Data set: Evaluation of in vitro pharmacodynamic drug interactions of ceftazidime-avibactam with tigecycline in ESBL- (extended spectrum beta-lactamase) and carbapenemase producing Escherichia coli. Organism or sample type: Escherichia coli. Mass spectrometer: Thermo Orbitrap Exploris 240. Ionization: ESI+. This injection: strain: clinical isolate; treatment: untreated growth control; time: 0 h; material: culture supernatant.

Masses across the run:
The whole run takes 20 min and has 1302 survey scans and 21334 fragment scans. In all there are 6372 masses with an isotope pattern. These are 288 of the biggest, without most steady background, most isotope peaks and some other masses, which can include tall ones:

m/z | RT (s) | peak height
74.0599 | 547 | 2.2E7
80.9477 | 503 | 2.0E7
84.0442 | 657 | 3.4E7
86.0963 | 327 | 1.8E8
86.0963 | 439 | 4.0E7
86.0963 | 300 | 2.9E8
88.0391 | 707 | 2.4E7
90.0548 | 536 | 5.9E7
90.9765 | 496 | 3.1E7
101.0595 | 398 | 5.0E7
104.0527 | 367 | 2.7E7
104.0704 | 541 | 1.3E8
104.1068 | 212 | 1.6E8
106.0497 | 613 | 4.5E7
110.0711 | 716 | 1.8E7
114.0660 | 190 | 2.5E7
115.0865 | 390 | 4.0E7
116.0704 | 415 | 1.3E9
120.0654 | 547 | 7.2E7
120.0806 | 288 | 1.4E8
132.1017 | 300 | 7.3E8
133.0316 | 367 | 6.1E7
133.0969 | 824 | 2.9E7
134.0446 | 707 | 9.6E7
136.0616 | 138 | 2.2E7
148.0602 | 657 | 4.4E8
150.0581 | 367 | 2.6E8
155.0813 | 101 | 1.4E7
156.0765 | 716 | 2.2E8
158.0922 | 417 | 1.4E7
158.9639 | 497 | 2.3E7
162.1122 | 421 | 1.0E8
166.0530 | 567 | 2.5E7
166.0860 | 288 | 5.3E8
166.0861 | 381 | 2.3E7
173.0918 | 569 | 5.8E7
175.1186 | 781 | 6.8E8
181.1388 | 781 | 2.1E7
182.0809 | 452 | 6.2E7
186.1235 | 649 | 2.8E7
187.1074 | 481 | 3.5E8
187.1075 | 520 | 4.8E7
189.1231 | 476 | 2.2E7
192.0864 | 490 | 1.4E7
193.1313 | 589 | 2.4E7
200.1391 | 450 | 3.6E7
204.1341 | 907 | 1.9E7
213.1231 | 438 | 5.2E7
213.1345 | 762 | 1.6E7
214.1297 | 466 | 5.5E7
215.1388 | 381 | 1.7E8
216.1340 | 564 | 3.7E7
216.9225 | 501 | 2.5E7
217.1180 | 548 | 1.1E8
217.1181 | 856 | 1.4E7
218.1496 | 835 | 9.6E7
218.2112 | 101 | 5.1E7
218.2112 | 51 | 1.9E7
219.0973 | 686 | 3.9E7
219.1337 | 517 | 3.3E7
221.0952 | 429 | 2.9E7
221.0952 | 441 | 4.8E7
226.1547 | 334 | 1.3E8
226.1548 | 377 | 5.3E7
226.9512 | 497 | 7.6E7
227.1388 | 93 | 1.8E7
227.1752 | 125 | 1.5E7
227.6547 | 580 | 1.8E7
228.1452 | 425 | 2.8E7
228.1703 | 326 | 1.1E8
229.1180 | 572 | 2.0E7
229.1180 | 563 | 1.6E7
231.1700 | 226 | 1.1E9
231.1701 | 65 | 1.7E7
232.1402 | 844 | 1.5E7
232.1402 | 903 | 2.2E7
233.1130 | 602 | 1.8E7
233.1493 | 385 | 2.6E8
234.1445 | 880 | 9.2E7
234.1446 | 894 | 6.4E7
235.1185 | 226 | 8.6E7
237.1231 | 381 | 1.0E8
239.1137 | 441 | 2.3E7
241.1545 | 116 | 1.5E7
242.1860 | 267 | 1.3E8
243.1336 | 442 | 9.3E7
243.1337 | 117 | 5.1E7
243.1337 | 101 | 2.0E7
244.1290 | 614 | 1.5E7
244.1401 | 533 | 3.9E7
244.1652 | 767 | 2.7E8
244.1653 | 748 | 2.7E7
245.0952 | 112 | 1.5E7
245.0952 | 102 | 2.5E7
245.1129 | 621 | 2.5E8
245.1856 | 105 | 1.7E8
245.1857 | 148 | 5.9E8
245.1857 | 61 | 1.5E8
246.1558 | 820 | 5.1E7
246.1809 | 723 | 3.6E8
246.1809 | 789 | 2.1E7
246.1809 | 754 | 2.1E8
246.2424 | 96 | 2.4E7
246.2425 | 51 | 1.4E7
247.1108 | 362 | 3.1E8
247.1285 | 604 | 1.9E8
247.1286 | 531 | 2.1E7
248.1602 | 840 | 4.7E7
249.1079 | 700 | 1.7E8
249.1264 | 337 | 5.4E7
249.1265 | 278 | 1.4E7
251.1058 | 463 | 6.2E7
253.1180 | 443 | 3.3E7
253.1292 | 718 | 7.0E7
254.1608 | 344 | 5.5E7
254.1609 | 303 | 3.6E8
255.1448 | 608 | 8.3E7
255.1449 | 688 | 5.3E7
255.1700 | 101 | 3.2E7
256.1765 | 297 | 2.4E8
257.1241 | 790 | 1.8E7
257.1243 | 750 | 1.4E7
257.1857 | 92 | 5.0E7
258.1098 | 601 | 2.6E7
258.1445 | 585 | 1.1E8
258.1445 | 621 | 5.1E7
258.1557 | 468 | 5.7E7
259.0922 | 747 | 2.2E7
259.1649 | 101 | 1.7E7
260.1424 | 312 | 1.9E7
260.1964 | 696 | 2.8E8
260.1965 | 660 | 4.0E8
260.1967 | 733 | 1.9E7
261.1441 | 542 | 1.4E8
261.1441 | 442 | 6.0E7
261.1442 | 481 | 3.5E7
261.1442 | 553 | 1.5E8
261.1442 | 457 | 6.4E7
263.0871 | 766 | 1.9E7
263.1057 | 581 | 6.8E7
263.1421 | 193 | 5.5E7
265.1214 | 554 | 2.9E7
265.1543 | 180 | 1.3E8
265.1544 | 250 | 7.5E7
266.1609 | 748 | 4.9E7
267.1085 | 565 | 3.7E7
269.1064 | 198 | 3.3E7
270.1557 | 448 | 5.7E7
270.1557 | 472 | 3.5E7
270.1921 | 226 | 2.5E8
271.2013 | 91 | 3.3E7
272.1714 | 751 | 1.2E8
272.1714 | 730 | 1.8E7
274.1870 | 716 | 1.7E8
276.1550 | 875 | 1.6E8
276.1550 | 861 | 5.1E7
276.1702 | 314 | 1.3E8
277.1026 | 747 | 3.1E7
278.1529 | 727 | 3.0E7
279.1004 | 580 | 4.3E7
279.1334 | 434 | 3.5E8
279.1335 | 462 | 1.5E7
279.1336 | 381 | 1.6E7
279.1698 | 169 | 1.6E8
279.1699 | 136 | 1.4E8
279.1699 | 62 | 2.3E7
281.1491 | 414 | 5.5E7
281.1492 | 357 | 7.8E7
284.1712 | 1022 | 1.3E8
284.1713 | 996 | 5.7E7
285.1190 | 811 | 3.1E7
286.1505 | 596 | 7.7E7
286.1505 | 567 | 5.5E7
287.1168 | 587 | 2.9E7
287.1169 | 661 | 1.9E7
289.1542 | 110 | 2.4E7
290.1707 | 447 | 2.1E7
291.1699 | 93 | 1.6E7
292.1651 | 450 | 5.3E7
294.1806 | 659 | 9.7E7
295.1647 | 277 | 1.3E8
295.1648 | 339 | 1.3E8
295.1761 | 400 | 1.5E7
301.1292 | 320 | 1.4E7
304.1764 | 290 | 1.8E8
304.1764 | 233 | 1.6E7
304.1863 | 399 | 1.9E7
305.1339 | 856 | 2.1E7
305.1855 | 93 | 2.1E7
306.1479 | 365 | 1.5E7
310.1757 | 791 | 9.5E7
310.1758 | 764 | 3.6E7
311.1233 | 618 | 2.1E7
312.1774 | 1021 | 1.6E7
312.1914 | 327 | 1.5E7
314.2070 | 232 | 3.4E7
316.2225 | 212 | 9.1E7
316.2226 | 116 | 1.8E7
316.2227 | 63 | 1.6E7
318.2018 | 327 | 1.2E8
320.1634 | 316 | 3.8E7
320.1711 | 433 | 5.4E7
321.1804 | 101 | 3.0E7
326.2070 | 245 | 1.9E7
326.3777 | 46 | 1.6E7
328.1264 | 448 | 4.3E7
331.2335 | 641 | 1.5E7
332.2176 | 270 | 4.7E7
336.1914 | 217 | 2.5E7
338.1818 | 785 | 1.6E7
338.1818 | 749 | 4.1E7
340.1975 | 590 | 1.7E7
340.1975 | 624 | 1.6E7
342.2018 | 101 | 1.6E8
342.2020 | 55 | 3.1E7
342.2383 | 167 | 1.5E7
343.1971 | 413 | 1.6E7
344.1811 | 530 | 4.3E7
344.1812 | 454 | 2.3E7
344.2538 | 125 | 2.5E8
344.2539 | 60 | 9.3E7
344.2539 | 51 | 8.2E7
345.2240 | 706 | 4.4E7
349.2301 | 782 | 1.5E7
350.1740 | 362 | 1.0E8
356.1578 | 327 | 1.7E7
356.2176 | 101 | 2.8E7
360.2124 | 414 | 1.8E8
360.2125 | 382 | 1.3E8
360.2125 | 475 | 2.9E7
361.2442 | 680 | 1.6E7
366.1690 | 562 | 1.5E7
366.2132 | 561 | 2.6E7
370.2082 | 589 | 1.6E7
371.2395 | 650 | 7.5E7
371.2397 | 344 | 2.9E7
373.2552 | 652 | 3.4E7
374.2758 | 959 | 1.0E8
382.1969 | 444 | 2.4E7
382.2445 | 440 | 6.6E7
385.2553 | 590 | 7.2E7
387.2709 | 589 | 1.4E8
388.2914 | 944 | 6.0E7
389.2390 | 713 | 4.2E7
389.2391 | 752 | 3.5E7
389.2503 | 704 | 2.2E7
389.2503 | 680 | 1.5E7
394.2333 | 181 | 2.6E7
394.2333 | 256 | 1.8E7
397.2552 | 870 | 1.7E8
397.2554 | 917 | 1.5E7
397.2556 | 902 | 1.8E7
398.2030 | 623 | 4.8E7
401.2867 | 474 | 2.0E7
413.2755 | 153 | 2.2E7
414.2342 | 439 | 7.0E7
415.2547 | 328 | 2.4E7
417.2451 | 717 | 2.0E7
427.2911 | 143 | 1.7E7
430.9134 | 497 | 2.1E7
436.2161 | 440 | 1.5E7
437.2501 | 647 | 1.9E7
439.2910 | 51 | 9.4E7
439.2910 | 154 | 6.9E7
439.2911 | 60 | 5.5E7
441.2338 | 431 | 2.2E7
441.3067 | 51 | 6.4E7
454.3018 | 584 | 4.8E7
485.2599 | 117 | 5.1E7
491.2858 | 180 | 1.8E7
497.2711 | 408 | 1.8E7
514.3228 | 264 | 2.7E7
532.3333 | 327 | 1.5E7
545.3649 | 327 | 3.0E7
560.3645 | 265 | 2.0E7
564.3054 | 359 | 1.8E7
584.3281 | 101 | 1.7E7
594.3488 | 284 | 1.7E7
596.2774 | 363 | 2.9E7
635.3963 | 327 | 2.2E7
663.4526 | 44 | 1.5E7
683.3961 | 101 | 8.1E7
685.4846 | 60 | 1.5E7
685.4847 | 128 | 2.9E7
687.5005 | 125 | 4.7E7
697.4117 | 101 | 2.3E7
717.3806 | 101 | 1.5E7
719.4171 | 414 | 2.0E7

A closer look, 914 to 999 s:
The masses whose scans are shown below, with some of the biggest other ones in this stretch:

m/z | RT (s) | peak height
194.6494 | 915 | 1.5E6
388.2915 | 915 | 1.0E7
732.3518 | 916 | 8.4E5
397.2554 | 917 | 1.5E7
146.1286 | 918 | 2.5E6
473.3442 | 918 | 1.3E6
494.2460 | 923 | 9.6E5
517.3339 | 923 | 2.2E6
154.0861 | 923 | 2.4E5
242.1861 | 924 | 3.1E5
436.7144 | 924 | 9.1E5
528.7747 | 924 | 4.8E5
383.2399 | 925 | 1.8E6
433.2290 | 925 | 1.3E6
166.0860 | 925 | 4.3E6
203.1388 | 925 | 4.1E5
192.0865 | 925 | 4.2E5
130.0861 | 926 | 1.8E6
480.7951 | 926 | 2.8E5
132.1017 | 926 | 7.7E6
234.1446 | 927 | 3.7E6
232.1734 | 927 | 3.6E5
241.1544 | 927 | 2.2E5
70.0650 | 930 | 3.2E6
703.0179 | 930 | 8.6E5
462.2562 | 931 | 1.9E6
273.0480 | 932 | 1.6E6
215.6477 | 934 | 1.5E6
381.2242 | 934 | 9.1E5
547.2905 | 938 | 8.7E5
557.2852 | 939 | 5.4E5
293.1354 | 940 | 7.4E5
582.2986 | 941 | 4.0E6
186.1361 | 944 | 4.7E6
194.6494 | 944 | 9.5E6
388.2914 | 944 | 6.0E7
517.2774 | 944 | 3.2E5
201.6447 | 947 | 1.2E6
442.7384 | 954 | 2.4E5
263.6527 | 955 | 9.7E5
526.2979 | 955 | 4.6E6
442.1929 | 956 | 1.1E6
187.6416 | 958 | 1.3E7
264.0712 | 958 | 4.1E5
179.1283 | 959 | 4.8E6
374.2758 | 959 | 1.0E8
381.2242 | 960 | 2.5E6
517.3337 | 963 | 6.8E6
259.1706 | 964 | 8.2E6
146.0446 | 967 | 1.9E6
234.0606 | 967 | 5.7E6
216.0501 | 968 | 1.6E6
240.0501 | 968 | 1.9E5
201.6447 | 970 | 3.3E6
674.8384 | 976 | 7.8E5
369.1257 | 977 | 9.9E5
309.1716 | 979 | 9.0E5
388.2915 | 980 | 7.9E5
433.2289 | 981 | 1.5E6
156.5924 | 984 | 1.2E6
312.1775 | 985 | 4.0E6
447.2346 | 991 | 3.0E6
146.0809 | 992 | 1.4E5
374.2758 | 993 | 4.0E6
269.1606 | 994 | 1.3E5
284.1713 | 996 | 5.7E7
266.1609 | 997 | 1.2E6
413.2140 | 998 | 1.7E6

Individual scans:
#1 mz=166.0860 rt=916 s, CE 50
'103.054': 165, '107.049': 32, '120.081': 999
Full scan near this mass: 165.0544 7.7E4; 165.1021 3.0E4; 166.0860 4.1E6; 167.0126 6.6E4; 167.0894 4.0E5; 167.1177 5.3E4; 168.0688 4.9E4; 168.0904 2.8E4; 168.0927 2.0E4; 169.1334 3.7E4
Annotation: Phenylalanine, C9H11NO2, [M+H]+, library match (level 2). SMILES NC(Cc1ccccc1)C(=O)O Stereochemistry is not determined. Belongs to Organic acids and derivatives / Carboxylic acids and derivatives.
Assigned peaks:
120.081: C8H10N+ (CH2O2 lost)
107.049: C7H7O+ (C2H5NO lost)
103.054: C8H7+ (CH5NO2 lost)

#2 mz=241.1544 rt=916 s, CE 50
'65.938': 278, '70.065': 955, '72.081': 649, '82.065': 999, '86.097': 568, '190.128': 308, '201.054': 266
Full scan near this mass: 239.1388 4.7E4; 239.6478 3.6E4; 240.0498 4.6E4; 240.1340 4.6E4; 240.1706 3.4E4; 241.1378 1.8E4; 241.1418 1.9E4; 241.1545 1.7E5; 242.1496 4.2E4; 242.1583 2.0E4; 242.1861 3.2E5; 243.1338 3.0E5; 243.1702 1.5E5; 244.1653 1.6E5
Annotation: Likely formula C12H20N2O3 ([M+H]+, ion C12H21N2O3+). Likely class: Carboxylic acids and derivatives.
Assigned peaks:
86.097: C5H12N+ (C7H9NO3 lost)
82.065: C5H8N+ (C7H13NO3 lost)
72.081: C4H10N+ (C8H11NO3 lost)
70.065: C4H8N+ (C8H13NO3 lost)

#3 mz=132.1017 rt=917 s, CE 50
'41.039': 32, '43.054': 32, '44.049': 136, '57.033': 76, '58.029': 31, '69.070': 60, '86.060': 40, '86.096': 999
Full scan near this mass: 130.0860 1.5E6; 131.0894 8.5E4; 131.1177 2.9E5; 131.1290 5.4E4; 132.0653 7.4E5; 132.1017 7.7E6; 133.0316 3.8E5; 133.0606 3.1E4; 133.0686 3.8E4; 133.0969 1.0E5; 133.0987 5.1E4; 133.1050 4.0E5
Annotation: Level 3: C6H13NO2 | [M+H]+ | Leucine or isomer | C(C)(C)CC(N)C(=O)O The isomer Norleucine (CCCCC(N)C(=O)O) fits about as well. Compound class: Carboxylic acids and derivatives.
Assigned peaks:
86.096: C5H12N+ (CH2O2 lost)
69.070: C5H9+ (CH5NO2 lost)
44.049: C2H6N+ (C4H8O2 lost)
43.054: C3H7+ (C3H7NO2 lost)
41.039: C3H5+ (C3H9NO2 lost)

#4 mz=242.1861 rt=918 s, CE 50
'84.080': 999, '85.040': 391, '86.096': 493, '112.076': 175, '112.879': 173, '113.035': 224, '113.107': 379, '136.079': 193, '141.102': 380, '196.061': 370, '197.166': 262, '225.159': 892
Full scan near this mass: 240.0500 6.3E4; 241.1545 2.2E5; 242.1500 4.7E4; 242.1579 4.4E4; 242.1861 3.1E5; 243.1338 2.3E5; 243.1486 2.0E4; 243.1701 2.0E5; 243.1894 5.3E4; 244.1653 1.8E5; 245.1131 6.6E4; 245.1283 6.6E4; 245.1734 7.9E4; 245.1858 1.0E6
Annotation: Likely formula C12H23N3O2 ([M+H]+, ion C12H24N3O2+).
Chance of each structure for C12H23N3O2 [M+H]+:
3-(4-aminobutyl)-6-(2-methylpropyl)piperazine-2,5-dione, CC(C)CC1NC(=O)C(CCCCN)NC1=O: 34%
3-(4-aminobutyl)-6-[(2S)-butan-2-yl]piperazine-2,5-dione, CCC(C)C1NC(=O)C(CCCCN)NC1=O (in silico): 12%
something else: 54%
Assigned peaks:
225.159: C12H21N2O2+ (NH3 lost)
141.102: C7H13N2O+ (C5H11NO lost)
113.107: C6H13N2+ (C6H11NO2 lost)
113.035: C4H5N2O2+ (C8H19N lost)
112.076: C6H10NO+ (C6H14N2O lost)
86.096: C5H12N+ (C7H12N2O2 lost)
85.040: C3H5N2O+ (C9H19NO lost)
84.080: C5H10N+ (C7H14N2O2 lost)

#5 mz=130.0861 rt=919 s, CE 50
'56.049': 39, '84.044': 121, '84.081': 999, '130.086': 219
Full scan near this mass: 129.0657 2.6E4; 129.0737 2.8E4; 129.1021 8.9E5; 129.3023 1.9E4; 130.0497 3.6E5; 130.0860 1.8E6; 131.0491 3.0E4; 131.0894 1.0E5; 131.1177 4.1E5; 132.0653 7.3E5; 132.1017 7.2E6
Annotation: Composition C6H12NO2+; not identified further. Likely class: Carboxylic acids and derivatives. May be an in-source fragment.
Assigned peaks:
130.086: C6H12NO2+ (precursor)
84.081: C5H10N+ (CH2O2 lost)
84.044: C4H6NO+ (C2H6O lost)

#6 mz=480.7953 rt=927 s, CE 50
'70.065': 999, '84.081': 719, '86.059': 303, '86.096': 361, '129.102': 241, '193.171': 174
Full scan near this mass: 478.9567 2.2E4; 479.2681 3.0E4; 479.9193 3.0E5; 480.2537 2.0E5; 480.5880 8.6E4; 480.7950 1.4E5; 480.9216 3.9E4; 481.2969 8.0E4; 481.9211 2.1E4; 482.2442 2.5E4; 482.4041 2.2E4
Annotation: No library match. Formula: undetermined. Fragments with one fitting formula: 129.102 C6H13N2O+, 86.096 C5H12N+, 84.081 C5H10N+, 70.065 C4H8N+.

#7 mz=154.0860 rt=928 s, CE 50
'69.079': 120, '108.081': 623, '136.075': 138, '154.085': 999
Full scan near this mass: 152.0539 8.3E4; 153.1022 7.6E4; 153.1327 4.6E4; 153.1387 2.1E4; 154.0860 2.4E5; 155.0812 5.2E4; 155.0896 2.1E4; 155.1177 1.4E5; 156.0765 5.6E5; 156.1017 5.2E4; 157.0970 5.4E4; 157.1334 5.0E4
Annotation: Composition C8H12NO2+; not identified further.
Assigned peaks:
154.085: C8H12NO2+ (precursor)
136.075: C8H10NO+ (H2O lost)
108.081: C7H10N+ (CH2O2 lost)

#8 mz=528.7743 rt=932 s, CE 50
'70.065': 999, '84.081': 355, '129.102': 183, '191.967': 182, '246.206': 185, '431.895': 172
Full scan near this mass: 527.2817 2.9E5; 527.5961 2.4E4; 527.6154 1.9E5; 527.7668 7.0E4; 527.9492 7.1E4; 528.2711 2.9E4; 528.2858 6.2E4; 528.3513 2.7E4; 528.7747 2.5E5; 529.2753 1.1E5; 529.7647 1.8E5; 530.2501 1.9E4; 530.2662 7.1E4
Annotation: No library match. Formula: undetermined. Fragments with one fitting formula: 129.102 C6H13N2O+, 84.081 C5H10N+, 70.065 C4H8N+.

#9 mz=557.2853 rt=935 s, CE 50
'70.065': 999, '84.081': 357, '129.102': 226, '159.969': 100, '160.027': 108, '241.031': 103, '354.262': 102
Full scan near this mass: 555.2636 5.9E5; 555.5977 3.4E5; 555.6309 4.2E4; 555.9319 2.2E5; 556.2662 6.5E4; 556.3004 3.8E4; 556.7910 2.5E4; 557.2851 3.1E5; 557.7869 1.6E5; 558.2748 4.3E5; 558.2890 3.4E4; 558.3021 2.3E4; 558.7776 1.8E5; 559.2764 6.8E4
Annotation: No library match. Formula: undetermined. Fragments with one fitting formula: 129.102 C6H13N2O+, 84.081 C5H10N+, 70.065 C4H8N+.

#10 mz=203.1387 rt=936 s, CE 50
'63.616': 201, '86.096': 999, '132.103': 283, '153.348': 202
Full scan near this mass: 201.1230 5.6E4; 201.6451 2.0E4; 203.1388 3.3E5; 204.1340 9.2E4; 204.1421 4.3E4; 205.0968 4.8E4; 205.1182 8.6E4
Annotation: Likely formula C9H18N2O3 ([M+H]+, ion C9H19N2O3+). Likely class: Carboxylic acids and derivatives.
Chance of each structure for C9H18N2O3 [M+H]+:
Ala-Leu, CC(C)CC(NC(=O)C(C)N)C(=O)O: 39%
Ala-Ile, CCC(C)C(NC(=O)C(C)N)C(=O)O: 10%
something else: 51%
Assigned peaks:
132.103: C6H14NO2+ (C3H5NO lost)
86.096: C5H12N+ (C4H7NO3 lost)

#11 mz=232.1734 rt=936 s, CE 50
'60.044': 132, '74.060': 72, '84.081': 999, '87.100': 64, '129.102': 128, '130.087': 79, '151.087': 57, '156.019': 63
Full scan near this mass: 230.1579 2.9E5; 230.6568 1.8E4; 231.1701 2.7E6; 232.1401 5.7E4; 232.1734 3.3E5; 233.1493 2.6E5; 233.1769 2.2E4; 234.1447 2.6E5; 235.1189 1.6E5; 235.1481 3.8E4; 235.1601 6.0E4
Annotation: [M+H]+ of C11H22N2O3; a weak lead is ValylIsoleucine, CCC(C)C(NC(=O)C(N)C(C)C)C(=O)O or something close to it. Likely class: Carboxylic acids and derivatives. What was isolated is the M+1 isotope of that ion.

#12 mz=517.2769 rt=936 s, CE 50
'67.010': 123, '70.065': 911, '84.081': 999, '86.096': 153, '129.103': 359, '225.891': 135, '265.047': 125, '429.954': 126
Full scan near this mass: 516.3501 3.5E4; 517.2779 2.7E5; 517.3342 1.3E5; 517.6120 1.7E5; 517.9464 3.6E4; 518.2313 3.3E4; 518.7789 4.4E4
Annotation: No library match. Formula: undetermined. Fragments with one fitting formula: 129.103 C6H13N2O+, 86.096 C5H12N+, 84.081 C5H10N+, 70.065 C4H8N+. The spectrum may be mixed.

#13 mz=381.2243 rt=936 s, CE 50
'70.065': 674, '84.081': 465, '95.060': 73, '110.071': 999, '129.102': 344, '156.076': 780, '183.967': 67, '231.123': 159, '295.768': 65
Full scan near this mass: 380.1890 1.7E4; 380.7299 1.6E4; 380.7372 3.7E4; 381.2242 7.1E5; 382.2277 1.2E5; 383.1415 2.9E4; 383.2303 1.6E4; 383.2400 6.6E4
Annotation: [M+H]+ of C17H28N6O4; a weak lead is NCCCCC(NC(=O)C1CCCN1)C(=O)NC(Cc1cnc[nH]1)C(=O)O or something close to it. Likely class: Polypeptides.
Assigned peaks:
231.123: C12H15N4O+ (C5H14N2O3 lost)
156.076: C6H10N3O2+
129.102: C6H13N2O+
110.071: C5H8N3+
95.060: C5H7N2+
84.081: C5H10N+
70.065: C4H8N+

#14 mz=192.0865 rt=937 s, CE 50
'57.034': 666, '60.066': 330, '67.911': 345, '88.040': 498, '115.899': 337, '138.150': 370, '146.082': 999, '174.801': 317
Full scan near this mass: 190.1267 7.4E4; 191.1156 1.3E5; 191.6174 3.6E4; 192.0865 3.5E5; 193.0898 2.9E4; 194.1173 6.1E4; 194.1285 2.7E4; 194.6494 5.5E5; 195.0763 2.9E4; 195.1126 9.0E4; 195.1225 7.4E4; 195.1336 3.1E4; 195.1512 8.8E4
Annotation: Likely formula C7H13NO5 ([M+H]+, ion C7H14NO5+). Likely class: Carboxylic acids and derivatives. A better scan would help confirm this.
Chance of each structure for C7H13NO5 [M+H]+:
CC(CO)NC(CC(=O)O)C(=O)O: 7%
CC(NC(C(=O)O)C(C)O)C(=O)O: 4%
something else: 89%
Assigned peaks:
146.082: C6H12NO3+ (CH2O2 lost)
88.040: C3H6NO2+ (C4H8O3 lost)
57.034: C3H5O+ (C4H9NO4 lost)

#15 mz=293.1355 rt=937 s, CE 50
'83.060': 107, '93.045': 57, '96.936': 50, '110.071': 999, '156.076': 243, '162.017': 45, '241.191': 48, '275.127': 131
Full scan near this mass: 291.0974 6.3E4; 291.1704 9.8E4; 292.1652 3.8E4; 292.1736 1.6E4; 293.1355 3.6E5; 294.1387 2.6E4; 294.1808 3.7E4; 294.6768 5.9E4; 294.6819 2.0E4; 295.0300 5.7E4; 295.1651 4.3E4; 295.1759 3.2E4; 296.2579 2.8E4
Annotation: Likely His-his, NC(Cc1c[nH]cn1)C(=O)NC(Cc1c[nH]cn1)C(=O)O or a close isomer (C12H16N6O3, [M+H]+). Likely class: Carboxylic acids and derivatives.
Assigned peaks:
156.076: C6H10N3O2+ (C6H7N3O lost)
110.071: C5H8N3+ (C7H9N3O3 lost)
93.045: C5H5N2+
83.060: C4H7N2+

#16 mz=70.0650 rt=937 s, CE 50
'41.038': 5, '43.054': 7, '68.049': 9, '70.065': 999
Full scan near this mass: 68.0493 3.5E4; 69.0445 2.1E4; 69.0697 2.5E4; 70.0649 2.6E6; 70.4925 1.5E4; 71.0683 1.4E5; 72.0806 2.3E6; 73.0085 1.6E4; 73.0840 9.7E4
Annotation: Composition C4H8N+; not identified further.
Assigned peaks:
70.065: C4H8N+ (precursor)
43.054: C3H7+ (HCN lost)
41.038: C3H5+ (CH3N lost)

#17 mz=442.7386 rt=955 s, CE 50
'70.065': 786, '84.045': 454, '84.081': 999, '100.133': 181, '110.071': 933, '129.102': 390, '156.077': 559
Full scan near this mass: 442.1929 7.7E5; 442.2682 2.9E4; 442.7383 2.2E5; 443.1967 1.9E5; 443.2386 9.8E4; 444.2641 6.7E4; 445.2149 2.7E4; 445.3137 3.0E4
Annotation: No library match. Formula: undetermined. Fragments with one fitting formula: 156.077 C6H10N3O2+, 129.102 C6H13N2O+, 110.071 C5H8N3+, 84.081 C5H10N+, 84.045 C4H6NO+, 70.065 C4H8N+.

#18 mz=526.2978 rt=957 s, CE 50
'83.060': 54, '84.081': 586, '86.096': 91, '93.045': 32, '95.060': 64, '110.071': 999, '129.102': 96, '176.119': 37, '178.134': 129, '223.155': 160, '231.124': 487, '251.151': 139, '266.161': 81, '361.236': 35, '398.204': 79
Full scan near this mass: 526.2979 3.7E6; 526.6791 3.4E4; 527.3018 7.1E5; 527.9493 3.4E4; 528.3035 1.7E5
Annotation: Likely formula C23H39N7O7 ([M+H]+, ion C23H40N7O7+). Likely class: Polypeptides.
Chance of each structure for C23H39N7O7 [M+H]+:
CCC(C)C(NC(=O)C(Cc1cnc[nH]1)NC(=O)C(N)CCCCN)C(=O)NC(CCC(=O)O)C(=O)O (in silico): 9%
CC(C)CC(NC(=O)C(Cc1cnc[nH]1)NC(=O)C(N)CCCCN)C(=O)NC(CCC(=O)O)C(=O)O (in silico): 8%
something else: 83%
Assigned peaks:
266.161: C12H20N5O2+
251.151: C12H19N4O2+
231.124: C12H15N4O+
223.155: C11H19N4O+
178.134: C10H16N3+
129.102: C6H13N2O+
110.071: C5H8N3+
95.060: C5H7N2+
86.096: C5H12N+
84.081: C5H10N+
83.060: C4H7N2+

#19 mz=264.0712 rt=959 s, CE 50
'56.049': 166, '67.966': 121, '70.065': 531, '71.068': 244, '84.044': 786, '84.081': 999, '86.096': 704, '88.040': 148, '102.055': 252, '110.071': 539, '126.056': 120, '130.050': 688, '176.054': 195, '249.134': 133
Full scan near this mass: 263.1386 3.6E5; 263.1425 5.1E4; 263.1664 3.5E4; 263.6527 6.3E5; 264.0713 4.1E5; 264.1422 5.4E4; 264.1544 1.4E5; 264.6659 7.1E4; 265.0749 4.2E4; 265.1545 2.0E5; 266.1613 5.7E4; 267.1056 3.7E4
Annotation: Likely formula C9H13NO8 ([M+H]+, ion C9H14NO8+). Likely class: Carboxylic acids and derivatives. The spectrum may be mixed.
Assigned peaks:
130.050: C5H8NO3+ (C4H6O5 lost)
102.055: C4H8NO2+ (C5H6O6 lost)
88.040: C3H6NO2+ (C6H8O6 lost)
86.096: C5H12N+ (C4H2O8 lost)
84.081: C5H10N+ (C4H4O8 lost)
84.044: C4H6NO+ (C5H8O7 lost)
70.065: C4H8N+ (C5H6O8 lost)
56.049: C3H6N+

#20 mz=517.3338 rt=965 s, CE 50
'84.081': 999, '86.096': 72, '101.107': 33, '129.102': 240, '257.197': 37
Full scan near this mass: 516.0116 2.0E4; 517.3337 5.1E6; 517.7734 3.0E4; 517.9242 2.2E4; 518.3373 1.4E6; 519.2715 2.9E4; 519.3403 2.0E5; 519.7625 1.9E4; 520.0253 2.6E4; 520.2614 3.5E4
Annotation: Composition C23H45N6O7+; not identified further. Likely class: Polypeptides.
Assigned peaks:
129.102: C6H13N2O+
86.096: C5H12N+
84.081: C5H10N+

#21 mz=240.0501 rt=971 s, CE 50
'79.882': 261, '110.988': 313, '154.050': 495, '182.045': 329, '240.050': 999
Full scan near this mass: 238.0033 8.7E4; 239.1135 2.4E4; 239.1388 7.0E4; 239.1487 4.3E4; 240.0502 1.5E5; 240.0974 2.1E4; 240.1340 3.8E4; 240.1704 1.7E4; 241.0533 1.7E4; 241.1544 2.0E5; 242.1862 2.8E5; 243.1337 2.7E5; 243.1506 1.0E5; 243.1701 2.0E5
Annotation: Likely formula C10H9NO6 ([M+H]+, ion C10H10NO6+). A better scan would help confirm this.
Assigned peaks:
240.050: C10H10NO6+ (precursor)
182.045: C8H8NO4+ (C2H2O2 lost)
154.050: C7H8NO3+ (C3H2O3 lost)

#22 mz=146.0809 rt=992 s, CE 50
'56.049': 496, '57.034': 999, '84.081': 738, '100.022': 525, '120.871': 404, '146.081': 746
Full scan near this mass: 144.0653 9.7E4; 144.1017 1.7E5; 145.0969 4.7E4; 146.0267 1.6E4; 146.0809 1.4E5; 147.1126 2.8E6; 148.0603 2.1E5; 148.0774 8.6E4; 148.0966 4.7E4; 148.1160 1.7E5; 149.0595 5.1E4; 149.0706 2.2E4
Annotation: Likely formula C6H11NO3 ([M+H]+, ion C6H12NO3+).
Assigned peaks:
146.081: C6H12NO3+ (precursor)
84.081: C5H10N+ (CH2O3 lost)
57.034: C3H5O+ (C3H7NO2 lost)
56.049: C3H6N+ (C3H6O3 lost)

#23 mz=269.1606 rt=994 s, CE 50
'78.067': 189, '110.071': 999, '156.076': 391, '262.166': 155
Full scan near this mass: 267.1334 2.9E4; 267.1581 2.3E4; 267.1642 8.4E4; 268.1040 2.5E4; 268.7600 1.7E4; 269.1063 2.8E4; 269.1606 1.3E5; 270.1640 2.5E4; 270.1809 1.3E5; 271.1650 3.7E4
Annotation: [M+H]+ of C12H20N4O3; a weak lead is Histidinyl-Isoleucine, CCC(C)C(NC(=O)C(N)Cc1c[nH]cn1)C(=O)O or something close to it. Likely class: Carboxylic acids and derivatives.
Chance of each structure for C12H20N4O3 [M+H]+:
Histidinyl-Isoleucine, CCC(C)C(NC(=O)C(N)Cc1c[nH]cn1)C(=O)O: 10%
something else: 90%
Assigned peaks:
156.076: C6H10N3O2+ (C6H11NO lost)
110.071: C5H8N3+ (C7H13NO3 lost)

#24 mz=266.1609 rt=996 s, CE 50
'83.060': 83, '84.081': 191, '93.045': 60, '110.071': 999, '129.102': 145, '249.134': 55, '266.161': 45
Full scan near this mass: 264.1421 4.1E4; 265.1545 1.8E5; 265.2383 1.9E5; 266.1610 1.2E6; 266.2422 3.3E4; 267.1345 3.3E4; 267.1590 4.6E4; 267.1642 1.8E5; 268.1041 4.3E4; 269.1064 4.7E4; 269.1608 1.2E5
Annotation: Composition C12H20N5O2+; not identified further. Likely class: Carboxylic acids and derivatives.
Assigned peaks:
266.161: C12H20N5O2+ (precursor)
249.134: C12H17N4O2+ (NH3 lost)
129.102: C6H13N2O+ (C6H7N3O lost)
110.071: C5H8N3+ (C7H12N2O2 lost)
93.045: C5H5N2+ (C7H15N3O2 lost)
84.081: C5H10N+ (C7H10N4O2 lost)
83.060: C4H7N2+ (C8H13N3O2 lost)

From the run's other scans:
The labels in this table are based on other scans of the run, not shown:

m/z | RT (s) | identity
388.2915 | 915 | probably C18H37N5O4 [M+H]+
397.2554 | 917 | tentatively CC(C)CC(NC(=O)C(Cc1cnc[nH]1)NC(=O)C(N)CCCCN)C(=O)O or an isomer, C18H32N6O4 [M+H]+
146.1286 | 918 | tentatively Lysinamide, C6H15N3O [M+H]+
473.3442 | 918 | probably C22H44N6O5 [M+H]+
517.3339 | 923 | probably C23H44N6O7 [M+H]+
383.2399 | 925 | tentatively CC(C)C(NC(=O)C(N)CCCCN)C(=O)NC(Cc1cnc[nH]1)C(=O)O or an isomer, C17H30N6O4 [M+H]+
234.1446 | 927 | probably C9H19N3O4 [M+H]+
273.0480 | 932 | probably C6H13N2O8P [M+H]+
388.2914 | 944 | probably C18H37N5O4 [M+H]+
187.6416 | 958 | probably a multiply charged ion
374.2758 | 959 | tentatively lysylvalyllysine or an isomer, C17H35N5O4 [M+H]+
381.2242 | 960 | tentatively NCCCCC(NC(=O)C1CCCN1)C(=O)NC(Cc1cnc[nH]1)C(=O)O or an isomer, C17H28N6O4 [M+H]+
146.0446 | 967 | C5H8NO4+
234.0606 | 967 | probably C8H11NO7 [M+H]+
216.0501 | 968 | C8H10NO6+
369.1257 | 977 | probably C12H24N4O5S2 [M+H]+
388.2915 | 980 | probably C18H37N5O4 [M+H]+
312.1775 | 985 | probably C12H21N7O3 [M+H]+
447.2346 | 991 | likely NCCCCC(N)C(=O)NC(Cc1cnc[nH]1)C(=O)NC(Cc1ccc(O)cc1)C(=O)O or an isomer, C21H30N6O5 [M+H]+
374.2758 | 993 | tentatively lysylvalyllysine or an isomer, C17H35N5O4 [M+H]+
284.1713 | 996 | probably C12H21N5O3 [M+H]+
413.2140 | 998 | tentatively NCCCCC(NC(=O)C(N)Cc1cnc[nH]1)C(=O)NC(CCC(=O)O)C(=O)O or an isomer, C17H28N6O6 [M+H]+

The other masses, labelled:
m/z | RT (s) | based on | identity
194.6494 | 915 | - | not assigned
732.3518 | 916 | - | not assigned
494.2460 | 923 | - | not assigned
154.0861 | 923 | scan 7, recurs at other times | C8H12NO2+ (perhaps background, or a peak's tail)
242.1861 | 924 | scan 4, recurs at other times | probably C12H23N3O2 [M+H]+ (perhaps background, or a peak's tail)
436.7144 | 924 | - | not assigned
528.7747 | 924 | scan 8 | not assigned
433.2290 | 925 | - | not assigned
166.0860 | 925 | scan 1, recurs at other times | putatively Phenylalanine, C9H11NO2 [M+H]+ (perhaps background, or a peak's tail)
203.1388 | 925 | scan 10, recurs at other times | probably C9H18N2O3 [M+H]+ (perhaps background, or a peak's tail)
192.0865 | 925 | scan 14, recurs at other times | probably C7H13NO5 [M+H]+ (perhaps background, or a peak's tail)
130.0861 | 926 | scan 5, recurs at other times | C6H12NO2+ (perhaps background, or a peak's tail)
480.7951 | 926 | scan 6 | not assigned
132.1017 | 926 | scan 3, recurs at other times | tentatively Leucine or an isomer, C6H13NO2 [M+H]+ (perhaps background, or a peak's tail)
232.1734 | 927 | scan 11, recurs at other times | perhaps an isotope peak of C11H23N2O3+ (perhaps background, or a peak's tail)
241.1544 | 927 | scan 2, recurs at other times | probably C12H20N2O3 [M+H]+ (perhaps background, or a peak's tail)
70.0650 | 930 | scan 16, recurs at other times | C4H8N+ (perhaps background, or a peak's tail)
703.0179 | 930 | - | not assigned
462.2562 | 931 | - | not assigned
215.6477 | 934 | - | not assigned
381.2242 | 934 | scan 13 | tentatively NCCCCC(NC(=O)C1CCCN1)C(=O)NC(Cc1cnc[nH]1)C(=O)O or an isomer, C17H28N6O4 [M+H]+
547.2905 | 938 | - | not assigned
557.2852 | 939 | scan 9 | not assigned
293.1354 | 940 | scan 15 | likely His-his or an isomer, C12H16N6O3 [M+H]+
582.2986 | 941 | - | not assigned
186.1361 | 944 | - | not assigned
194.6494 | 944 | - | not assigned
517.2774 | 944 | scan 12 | not assigned
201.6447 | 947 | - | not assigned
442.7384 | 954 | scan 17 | not assigned
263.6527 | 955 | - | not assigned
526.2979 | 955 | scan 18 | probably C23H39N7O7 [M+H]+
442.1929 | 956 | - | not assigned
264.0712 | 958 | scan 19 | probably C9H13NO8 [M+H]+ (the spectrum may be mixed)
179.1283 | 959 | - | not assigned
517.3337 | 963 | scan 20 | C23H45N6O7+
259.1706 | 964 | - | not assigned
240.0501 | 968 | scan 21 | probably C10H9NO6 [M+H]+
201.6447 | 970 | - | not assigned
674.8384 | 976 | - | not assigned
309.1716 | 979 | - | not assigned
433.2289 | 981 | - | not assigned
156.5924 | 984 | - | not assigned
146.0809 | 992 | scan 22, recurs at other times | probably C6H11NO3 [M+H]+ (perhaps background, or a peak's tail)
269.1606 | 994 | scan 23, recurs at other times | tentatively Histidinyl-Isoleucine or an isomer, C12H20N4O3 [M+H]+ (perhaps background, or a peak's tail)
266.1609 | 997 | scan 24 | C12H20N5O2+